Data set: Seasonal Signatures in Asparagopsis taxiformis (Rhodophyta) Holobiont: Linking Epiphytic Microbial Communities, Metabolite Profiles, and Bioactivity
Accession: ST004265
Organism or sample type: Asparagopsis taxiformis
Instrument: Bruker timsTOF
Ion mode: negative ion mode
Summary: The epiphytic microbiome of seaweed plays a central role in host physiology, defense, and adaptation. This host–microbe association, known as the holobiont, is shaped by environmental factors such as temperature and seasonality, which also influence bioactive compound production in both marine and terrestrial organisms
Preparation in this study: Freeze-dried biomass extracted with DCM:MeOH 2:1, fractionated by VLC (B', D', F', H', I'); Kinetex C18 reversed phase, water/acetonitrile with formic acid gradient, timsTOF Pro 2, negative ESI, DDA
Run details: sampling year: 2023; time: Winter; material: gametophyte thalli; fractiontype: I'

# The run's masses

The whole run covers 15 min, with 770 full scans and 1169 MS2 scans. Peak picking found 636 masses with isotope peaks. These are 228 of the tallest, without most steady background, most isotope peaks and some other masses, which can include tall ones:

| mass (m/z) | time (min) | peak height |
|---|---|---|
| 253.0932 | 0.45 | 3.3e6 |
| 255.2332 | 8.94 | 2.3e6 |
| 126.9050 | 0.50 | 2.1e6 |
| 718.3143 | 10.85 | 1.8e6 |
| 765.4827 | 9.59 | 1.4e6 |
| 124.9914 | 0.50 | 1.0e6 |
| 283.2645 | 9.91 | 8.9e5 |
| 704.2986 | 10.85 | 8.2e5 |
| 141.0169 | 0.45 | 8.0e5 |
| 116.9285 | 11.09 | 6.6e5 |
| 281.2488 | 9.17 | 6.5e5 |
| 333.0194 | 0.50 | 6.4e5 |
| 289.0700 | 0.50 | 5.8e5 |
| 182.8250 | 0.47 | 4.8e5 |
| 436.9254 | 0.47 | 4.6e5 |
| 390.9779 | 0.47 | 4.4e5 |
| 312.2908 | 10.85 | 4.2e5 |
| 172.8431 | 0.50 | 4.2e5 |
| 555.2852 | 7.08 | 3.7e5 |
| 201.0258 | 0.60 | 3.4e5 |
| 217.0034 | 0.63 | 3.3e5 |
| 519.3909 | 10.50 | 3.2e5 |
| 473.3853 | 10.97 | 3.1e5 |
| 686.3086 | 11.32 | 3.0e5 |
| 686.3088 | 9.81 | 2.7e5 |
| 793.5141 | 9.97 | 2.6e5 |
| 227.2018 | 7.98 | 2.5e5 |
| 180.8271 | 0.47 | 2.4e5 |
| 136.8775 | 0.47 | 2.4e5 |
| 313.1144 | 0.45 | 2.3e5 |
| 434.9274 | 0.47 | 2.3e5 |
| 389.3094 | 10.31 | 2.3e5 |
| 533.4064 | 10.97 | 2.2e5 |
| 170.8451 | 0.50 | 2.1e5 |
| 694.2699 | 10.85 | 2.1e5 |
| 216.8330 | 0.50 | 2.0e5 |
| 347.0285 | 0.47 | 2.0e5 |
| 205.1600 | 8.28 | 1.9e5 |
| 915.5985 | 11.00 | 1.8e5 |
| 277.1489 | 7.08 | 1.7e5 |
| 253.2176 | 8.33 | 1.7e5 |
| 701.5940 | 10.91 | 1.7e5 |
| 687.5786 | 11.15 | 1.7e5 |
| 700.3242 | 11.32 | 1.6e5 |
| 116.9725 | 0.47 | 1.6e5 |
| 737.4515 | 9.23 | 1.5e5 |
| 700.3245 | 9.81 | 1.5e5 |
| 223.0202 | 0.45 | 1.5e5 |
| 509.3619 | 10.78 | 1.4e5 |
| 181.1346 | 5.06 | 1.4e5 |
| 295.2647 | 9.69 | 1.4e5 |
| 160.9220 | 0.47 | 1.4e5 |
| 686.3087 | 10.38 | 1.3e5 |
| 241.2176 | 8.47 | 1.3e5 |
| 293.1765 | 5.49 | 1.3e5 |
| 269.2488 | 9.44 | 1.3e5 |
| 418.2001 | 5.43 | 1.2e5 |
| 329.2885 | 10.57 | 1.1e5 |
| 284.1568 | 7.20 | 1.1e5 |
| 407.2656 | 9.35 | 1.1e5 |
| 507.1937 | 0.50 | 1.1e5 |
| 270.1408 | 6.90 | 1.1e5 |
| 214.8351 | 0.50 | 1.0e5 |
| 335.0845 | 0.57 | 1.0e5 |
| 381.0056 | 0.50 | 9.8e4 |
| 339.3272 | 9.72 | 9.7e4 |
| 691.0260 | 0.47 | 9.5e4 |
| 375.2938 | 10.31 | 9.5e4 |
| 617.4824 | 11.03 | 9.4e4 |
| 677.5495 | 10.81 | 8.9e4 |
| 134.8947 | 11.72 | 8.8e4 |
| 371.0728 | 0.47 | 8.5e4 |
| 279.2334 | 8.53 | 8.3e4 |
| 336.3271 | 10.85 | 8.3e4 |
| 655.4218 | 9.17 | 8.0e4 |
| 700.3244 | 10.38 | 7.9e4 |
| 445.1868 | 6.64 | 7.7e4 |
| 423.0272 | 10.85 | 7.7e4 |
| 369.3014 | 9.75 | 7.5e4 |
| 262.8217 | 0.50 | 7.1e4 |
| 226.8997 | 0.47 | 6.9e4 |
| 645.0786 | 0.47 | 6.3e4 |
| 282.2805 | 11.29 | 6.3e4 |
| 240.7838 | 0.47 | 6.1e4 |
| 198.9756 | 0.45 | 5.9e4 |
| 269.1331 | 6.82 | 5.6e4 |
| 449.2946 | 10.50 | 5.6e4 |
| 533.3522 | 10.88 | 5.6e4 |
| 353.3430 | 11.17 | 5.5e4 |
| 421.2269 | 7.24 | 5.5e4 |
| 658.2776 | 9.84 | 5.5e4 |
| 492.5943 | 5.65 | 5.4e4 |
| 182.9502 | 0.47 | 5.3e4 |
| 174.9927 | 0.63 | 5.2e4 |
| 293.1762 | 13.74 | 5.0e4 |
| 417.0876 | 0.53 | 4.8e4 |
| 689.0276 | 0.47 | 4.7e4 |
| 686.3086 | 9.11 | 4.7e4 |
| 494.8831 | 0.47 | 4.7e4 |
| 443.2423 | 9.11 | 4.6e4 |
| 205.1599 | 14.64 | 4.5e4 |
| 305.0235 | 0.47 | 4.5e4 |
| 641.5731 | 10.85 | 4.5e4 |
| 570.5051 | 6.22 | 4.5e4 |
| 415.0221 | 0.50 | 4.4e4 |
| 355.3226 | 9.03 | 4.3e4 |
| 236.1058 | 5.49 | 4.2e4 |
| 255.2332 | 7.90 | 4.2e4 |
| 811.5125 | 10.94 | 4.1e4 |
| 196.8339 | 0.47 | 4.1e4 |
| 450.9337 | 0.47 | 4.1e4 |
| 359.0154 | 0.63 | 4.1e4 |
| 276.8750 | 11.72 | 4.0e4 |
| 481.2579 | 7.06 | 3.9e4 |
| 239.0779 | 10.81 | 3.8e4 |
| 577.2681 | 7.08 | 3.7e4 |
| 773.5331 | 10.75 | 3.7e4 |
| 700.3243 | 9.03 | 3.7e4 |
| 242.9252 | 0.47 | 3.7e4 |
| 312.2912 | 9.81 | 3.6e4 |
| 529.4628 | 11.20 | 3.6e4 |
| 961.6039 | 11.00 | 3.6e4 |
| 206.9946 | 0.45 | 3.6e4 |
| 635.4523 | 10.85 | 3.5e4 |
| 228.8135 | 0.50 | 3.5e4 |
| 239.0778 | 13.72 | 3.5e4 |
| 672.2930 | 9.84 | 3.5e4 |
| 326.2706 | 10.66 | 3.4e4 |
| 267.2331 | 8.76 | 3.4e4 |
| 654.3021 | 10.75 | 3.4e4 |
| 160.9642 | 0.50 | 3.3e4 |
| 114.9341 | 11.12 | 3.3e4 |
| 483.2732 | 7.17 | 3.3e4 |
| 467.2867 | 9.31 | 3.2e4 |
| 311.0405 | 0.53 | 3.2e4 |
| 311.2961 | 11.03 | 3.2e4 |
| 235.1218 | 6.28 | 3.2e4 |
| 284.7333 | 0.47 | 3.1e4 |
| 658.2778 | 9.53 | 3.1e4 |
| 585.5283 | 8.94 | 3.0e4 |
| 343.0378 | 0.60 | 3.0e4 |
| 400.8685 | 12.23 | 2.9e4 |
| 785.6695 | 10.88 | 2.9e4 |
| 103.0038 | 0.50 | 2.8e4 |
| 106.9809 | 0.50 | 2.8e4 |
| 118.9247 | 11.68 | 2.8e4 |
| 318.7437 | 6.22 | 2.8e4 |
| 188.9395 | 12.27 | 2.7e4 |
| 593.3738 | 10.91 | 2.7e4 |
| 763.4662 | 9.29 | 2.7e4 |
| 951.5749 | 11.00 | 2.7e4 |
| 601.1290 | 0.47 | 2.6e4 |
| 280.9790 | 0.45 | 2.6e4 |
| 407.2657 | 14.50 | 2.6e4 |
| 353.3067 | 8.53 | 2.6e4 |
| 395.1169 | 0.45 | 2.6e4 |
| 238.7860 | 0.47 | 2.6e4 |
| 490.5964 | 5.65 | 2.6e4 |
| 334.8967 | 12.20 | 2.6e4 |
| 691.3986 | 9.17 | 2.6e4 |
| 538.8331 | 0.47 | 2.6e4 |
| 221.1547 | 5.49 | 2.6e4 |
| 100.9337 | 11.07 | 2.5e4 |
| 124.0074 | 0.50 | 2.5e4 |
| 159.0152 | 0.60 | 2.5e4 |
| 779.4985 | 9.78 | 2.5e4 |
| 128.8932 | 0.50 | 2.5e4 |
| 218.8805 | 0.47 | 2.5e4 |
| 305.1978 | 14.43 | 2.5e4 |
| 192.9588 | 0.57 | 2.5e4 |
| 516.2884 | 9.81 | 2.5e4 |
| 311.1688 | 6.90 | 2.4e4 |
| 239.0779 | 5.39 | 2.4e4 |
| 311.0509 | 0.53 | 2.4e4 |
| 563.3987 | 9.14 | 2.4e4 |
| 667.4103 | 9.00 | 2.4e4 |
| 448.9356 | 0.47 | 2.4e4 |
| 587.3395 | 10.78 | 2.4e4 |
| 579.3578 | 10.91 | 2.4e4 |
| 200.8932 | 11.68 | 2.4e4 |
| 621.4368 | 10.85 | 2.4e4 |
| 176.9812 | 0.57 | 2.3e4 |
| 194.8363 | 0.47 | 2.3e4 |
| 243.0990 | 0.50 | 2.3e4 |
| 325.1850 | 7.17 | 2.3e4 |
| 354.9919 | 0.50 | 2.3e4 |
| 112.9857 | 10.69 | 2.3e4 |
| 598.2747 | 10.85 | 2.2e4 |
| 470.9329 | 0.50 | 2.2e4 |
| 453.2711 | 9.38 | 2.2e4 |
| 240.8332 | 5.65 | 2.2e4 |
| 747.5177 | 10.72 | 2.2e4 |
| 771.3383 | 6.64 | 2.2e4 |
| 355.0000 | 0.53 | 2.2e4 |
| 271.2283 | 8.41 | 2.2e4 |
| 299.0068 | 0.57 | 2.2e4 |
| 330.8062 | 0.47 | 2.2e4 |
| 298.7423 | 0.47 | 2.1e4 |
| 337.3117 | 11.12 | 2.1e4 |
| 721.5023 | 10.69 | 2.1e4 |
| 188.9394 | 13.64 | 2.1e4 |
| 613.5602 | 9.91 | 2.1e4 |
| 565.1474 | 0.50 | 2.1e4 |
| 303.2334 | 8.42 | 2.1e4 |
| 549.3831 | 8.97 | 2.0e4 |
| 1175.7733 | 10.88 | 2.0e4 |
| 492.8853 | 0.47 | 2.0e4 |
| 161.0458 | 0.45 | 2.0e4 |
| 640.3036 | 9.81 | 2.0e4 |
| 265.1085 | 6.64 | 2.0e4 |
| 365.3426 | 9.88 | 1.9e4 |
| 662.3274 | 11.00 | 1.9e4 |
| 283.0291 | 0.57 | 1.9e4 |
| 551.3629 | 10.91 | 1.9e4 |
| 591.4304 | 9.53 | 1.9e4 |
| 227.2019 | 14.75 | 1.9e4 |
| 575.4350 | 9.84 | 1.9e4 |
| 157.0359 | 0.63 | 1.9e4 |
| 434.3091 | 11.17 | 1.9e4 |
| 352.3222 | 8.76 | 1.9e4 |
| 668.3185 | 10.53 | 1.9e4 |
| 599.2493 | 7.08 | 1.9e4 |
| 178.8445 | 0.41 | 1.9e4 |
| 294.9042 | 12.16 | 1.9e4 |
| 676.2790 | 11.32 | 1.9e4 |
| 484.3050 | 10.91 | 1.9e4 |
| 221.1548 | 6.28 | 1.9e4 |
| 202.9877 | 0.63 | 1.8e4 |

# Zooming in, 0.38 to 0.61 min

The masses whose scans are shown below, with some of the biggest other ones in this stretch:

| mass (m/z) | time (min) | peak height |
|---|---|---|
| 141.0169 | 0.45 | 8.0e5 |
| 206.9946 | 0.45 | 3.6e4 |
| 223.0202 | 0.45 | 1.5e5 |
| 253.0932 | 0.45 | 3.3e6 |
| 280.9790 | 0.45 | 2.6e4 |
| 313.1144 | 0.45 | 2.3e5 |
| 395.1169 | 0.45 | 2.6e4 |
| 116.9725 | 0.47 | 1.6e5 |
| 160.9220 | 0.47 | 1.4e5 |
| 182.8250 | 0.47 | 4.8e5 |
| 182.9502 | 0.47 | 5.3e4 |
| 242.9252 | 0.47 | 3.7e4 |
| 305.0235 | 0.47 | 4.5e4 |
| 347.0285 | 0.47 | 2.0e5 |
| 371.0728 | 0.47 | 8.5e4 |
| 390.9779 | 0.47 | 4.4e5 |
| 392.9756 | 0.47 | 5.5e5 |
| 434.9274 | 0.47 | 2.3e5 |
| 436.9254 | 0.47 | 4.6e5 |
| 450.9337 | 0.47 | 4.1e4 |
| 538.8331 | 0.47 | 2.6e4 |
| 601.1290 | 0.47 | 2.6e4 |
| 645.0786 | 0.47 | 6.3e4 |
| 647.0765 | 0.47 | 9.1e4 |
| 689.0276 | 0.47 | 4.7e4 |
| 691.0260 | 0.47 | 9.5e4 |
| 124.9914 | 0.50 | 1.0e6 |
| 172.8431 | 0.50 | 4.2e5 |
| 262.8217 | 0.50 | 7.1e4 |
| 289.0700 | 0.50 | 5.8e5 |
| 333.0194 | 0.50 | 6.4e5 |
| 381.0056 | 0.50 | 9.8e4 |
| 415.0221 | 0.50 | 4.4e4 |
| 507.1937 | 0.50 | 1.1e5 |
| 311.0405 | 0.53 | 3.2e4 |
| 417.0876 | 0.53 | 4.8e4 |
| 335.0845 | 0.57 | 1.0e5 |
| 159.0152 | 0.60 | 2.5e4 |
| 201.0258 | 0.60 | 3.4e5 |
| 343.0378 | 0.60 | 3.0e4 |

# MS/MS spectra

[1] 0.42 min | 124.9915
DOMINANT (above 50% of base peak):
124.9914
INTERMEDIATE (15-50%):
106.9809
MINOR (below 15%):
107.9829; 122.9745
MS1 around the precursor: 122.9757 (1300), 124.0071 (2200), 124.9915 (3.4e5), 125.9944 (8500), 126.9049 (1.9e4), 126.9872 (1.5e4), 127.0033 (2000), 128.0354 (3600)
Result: [M-H]- of C2H6O4S, probably Isethionic acid, O=S(=O)(O)CCO.
Peaks:
- 124.9914 = C2H5O4S- (precursor)
- 106.9809 = C2H3O3S-
Structure candidates for C2H6O4S [M-H]-, most likely first:
- Isethionic acid, O=S(=O)(O)CCO (0.73)
- not listed (0.27)

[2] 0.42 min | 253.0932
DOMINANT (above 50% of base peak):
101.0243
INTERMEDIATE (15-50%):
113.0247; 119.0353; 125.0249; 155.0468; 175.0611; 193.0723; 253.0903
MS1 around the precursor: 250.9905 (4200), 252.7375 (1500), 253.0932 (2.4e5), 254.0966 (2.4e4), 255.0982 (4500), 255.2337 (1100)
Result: Ion C9H17O8-, likely [M+CH3COO]- of C7H14O6; structure open.
Peaks:
- 253.0903 = C9H17O8- (precursor)
- 193.0723 = C7H13O6-
- 175.0611 = C7H11O5-
- 125.0249 = C6H5O3-
- 119.0353 = C4H7O4-
- 113.0247 = C5H5O3-
- 101.0243 = C4H5O3-

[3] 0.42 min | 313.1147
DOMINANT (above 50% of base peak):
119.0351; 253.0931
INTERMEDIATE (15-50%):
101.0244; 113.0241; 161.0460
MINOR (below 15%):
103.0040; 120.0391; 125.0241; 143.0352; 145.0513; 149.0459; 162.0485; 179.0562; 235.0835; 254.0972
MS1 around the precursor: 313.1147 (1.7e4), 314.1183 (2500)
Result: Ion C11H21O10-, likely [M+CH3COO]- of C9H18O8; structure open.
Peaks:
- 253.0931 = C9H17O8-
- 179.0562 = C6H11O6-
- 161.0460 = C6H9O5-
- 149.0459 = C5H9O5-
- 143.0352 = C6H7O4-
- 125.0241 = C6H5O3-
- 119.0351 = C4H7O4-
- 113.0241 = C5H5O3-
- 101.0244 = C4H5O3-
Structure candidates for C9H18O8 [M+CH3COO]-, most likely first:
- 3-(2,3-dihydroxypropoxy)-6-(hydroxymethyl)oxane-2,4,5-triol, OCC(O)COC1C(O)OC(CO)C(O)C1O (0.19)
- OCC(O)COC1OC(CO)C(O)C(O)C1O (0.12)
- 2-(alpha-galactosyl)glycerol, OCC(CO)OC1OC(CO)C(O)C(O)C1O (0.09)
- 6-(2,3-dihydroxypropoxymethyl)oxane-2,3,4,5-tetrol, OCC(O)COCC1OC(O)C(O)C(O)C1O (0.03)
- not listed (0.57)

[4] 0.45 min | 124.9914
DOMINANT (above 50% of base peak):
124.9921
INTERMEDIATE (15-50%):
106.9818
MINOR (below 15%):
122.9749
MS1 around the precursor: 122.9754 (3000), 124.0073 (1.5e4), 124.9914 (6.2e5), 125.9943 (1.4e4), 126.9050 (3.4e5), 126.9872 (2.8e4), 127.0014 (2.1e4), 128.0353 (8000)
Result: Tentatively Isethionic acid, O=S(=O)(O)CCO (C2H6O4S, [M-H]-). This scan alone may not settle the call.
Peaks:
- 124.9921 = C2H5O4S- (precursor)
- 106.9818 = C2H3O3S-
Structure candidates for C2H6O4S [M-H]-, most likely first:
- Isethionic acid, O=S(=O)(O)CCO (0.68)
- not listed (0.32)

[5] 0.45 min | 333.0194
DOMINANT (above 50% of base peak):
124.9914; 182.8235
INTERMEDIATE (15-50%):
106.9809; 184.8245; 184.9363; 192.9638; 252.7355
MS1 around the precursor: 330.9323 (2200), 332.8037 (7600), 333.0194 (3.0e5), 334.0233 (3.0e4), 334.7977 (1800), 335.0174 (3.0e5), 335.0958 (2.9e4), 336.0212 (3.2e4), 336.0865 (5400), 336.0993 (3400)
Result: Likely inorganic or metal-containing ion.

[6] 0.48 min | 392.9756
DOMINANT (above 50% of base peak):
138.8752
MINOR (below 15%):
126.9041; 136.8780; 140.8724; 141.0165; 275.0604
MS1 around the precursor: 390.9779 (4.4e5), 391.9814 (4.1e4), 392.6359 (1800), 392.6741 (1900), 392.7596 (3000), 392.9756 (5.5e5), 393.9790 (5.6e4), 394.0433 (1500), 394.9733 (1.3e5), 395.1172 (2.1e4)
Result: Likely inorganic or metal-containing ion.

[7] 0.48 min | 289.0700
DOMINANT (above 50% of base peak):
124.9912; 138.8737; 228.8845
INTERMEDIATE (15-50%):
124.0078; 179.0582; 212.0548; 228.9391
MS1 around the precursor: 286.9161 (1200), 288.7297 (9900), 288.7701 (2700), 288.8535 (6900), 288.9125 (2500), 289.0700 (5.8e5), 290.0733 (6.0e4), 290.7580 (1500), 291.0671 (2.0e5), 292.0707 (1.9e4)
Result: Comes out with scan 3, and together they fit one molecule, C9H18O8, as [M+CH3COO]- there and [M+Cl]- here. So this ion is probably C9H18ClO8-.

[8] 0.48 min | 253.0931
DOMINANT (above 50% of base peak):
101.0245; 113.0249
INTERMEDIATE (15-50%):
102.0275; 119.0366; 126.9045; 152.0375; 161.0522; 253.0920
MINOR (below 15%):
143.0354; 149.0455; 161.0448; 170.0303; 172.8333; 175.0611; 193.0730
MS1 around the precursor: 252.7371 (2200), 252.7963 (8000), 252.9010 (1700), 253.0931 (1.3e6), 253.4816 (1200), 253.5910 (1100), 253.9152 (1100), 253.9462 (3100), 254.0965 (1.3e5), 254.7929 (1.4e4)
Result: Comes out with scan 3, and the two masses fit one molecule, C9H18O8, as [M+CH3COO]- there and [M-H]- here. The ion is then C9H17O8-.
Peaks:
- 253.0920 = C9H17O8- (precursor)
- 175.0611 = C7H11O5-
- 161.0448 = C6H9O5-
- 149.0455 = C5H9O5-
- 143.0354 = C6H7O4-
- 113.0249 = C5H5O3-
- 101.0245 = C4H5O3-

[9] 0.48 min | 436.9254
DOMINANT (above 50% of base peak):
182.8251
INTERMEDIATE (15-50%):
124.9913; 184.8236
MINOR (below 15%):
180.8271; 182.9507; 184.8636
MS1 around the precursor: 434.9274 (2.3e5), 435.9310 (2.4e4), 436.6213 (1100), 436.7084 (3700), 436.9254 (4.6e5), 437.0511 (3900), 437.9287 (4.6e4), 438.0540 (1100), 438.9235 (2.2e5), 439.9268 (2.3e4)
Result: Likely inorganic or metal-containing ion.

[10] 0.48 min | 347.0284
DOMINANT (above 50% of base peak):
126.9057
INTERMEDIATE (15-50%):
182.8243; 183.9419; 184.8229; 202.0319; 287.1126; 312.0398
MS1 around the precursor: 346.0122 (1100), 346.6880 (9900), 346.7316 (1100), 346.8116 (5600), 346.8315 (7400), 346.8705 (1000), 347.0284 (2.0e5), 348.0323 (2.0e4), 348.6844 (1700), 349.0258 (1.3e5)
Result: Likely inorganic or metal-containing ion. This scan alone may not settle the call.

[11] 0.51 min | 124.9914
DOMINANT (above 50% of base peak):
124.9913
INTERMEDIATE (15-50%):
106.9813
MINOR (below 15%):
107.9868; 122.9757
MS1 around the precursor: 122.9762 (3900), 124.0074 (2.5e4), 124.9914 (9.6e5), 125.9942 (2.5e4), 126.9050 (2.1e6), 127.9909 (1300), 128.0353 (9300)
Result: [M-H]- of C2H6O4S, probably Isethionic acid, O=S(=O)(O)CCO.
Peaks:
- 124.9913 = C2H5O4S- (precursor)
- 106.9813 = C2H3O3S-
Structure candidates for C2H6O4S [M-H]-, most likely first:
- Isethionic acid, O=S(=O)(O)CCO (0.73)
- not listed (0.27)

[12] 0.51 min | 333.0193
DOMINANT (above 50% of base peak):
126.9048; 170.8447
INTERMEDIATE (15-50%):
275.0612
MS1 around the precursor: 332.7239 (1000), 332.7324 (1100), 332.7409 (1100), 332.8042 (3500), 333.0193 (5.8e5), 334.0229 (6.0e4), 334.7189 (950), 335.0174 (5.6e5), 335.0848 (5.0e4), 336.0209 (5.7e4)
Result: Ion formula probably C9H18BrO8-. This scan alone may not settle the call.

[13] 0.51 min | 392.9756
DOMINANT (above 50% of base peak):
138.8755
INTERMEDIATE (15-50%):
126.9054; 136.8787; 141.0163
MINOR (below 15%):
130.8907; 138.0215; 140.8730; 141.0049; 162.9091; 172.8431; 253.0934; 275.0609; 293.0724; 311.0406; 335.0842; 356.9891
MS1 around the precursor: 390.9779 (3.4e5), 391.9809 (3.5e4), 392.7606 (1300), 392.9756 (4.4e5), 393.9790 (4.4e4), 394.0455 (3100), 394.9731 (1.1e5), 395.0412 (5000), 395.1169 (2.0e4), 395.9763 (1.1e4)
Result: Likely inorganic or metal-containing ion.

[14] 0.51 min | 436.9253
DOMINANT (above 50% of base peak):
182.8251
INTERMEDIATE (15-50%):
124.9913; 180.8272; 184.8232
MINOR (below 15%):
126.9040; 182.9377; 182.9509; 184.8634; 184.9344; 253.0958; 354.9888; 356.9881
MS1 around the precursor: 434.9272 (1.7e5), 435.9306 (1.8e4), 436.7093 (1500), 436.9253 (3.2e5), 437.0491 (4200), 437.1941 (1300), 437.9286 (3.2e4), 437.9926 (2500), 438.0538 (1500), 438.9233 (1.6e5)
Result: Likely inorganic or metal-containing ion.

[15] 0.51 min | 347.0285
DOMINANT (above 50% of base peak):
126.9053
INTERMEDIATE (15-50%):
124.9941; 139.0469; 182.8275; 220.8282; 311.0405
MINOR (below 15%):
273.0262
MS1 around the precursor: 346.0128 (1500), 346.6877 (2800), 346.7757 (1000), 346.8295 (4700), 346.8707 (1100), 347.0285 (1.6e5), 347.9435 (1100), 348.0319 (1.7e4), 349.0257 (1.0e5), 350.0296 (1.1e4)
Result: Likely inorganic or metal-containing ion.

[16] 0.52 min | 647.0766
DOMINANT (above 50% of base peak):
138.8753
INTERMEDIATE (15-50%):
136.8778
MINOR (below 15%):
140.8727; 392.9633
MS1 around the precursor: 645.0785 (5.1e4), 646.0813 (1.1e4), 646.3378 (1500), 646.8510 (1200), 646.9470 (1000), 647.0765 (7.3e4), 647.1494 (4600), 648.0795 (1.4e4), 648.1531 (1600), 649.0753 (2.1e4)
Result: Likely inorganic or metal-containing ion.

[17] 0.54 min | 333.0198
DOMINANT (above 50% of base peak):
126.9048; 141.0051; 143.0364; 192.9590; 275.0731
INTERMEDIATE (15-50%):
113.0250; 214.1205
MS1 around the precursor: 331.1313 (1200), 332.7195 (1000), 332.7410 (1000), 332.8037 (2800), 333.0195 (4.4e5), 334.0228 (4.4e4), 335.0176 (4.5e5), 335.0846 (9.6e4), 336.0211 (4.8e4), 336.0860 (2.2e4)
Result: Ion formula probably C9H18BrO8-. This scan alone may not settle the call.

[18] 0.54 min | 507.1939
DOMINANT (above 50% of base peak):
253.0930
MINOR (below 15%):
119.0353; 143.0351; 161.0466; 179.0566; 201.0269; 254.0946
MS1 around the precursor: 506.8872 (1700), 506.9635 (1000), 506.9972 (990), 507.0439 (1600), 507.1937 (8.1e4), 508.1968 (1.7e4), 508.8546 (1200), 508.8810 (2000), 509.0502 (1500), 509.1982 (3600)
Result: Elutes with scan 3, and the two masses fit one molecule, C9H18O8, as [M+CH3COO]- there and [2M-H]- here. So this ion is probably C18H35O16-.
Peaks:
- 253.0930 = C9H17O8-
- 179.0566 = C6H11O6-
- 161.0466 = C6H9O5-
- 119.0353 = C4H7O4-

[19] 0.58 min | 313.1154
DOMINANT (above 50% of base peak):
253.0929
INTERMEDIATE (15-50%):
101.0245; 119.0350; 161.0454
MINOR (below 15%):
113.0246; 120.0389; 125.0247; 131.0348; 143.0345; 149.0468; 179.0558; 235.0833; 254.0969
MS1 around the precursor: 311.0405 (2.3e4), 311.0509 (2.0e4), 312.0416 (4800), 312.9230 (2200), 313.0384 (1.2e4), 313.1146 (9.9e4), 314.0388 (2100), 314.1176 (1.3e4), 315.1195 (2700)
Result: Ion C11H21O10-, likely [M+CH3COO]- of C9H18O8; structure open.
Peaks:
- 253.0929 = C9H17O8-
- 179.0558 = C6H11O6-
- 161.0454 = C6H9O5-
- 143.0345 = C6H7O4-
- 125.0247 = C6H5O3-
- 119.0350 = C4H7O4-
- 113.0246 = C5H5O3-
- 101.0245 = C4H5O3-
Structure candidates for C9H18O8 [M+CH3COO]-, most likely first:
- 3-(2,3-dihydroxypropoxy)-6-(hydroxymethyl)oxane-2,4,5-triol, OCC(O)COC1C(O)OC(CO)C(O)C1O (0.19)
- OCC(O)COC1OC(CO)C(O)C(O)C1O (0.12)
- 2-(alpha-galactosyl)glycerol, OCC(CO)OC1OC(CO)C(O)C(O)C1O (0.09)
- 6-(2,3-dihydroxypropoxymethyl)oxane-2,3,4,5-tetrol, OCC(O)COCC1OC(O)C(O)C(O)C1O (0.03)
- not listed (0.57)

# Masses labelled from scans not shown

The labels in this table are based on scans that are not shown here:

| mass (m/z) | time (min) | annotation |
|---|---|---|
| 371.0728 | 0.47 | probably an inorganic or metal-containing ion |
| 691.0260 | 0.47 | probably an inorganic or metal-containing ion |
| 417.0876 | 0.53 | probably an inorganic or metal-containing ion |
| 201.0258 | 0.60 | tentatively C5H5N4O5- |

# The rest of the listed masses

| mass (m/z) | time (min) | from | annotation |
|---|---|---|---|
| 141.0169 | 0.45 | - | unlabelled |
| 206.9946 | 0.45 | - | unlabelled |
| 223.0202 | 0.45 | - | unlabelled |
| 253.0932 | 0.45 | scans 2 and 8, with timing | probably [M-H]- of the molecule that gives 313.1144 (C9H18O8) |
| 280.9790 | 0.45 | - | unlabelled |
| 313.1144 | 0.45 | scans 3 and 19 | probably C9H18O8 [M+CH3COO]- |
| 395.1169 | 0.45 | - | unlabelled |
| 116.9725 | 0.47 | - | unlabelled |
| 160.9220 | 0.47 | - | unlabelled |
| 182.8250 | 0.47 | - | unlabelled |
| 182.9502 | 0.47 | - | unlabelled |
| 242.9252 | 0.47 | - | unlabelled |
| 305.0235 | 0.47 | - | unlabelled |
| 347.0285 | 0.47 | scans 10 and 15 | probably an inorganic or metal-containing ion |
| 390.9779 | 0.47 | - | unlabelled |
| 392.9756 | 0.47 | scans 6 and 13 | probably an inorganic or metal-containing ion |
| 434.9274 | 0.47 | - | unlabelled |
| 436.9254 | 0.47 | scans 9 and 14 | probably an inorganic or metal-containing ion |
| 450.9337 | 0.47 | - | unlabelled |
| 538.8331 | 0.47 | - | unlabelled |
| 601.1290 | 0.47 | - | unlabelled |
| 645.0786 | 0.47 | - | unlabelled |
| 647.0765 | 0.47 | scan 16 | probably an inorganic or metal-containing ion |
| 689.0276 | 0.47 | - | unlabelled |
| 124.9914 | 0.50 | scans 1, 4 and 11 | likely Isethionic acid, C2H6O4S [M-H]- |
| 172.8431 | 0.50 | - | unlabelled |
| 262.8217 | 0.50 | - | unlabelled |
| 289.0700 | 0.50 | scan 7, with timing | probably [M+Cl]- of the molecule that gives 313.1144 (C9H18O8) |
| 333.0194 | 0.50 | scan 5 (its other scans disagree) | probably an inorganic or metal-containing ion |
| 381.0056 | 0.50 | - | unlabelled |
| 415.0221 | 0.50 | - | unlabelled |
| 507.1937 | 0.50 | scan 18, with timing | probably [2M-H]- of the molecule that gives 313.1144 (C9H18O8) |
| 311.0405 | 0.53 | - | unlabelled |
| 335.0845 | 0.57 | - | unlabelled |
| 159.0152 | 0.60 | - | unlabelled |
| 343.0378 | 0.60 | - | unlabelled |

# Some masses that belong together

- At 0.45 min, 4 masses probably come from one molecule, C9H18O8: 313.1144 [M+CH3COO]-, 253.0932 [M-H]-, 289.0700 [M+Cl]- and 507.1937 [2M-H]-.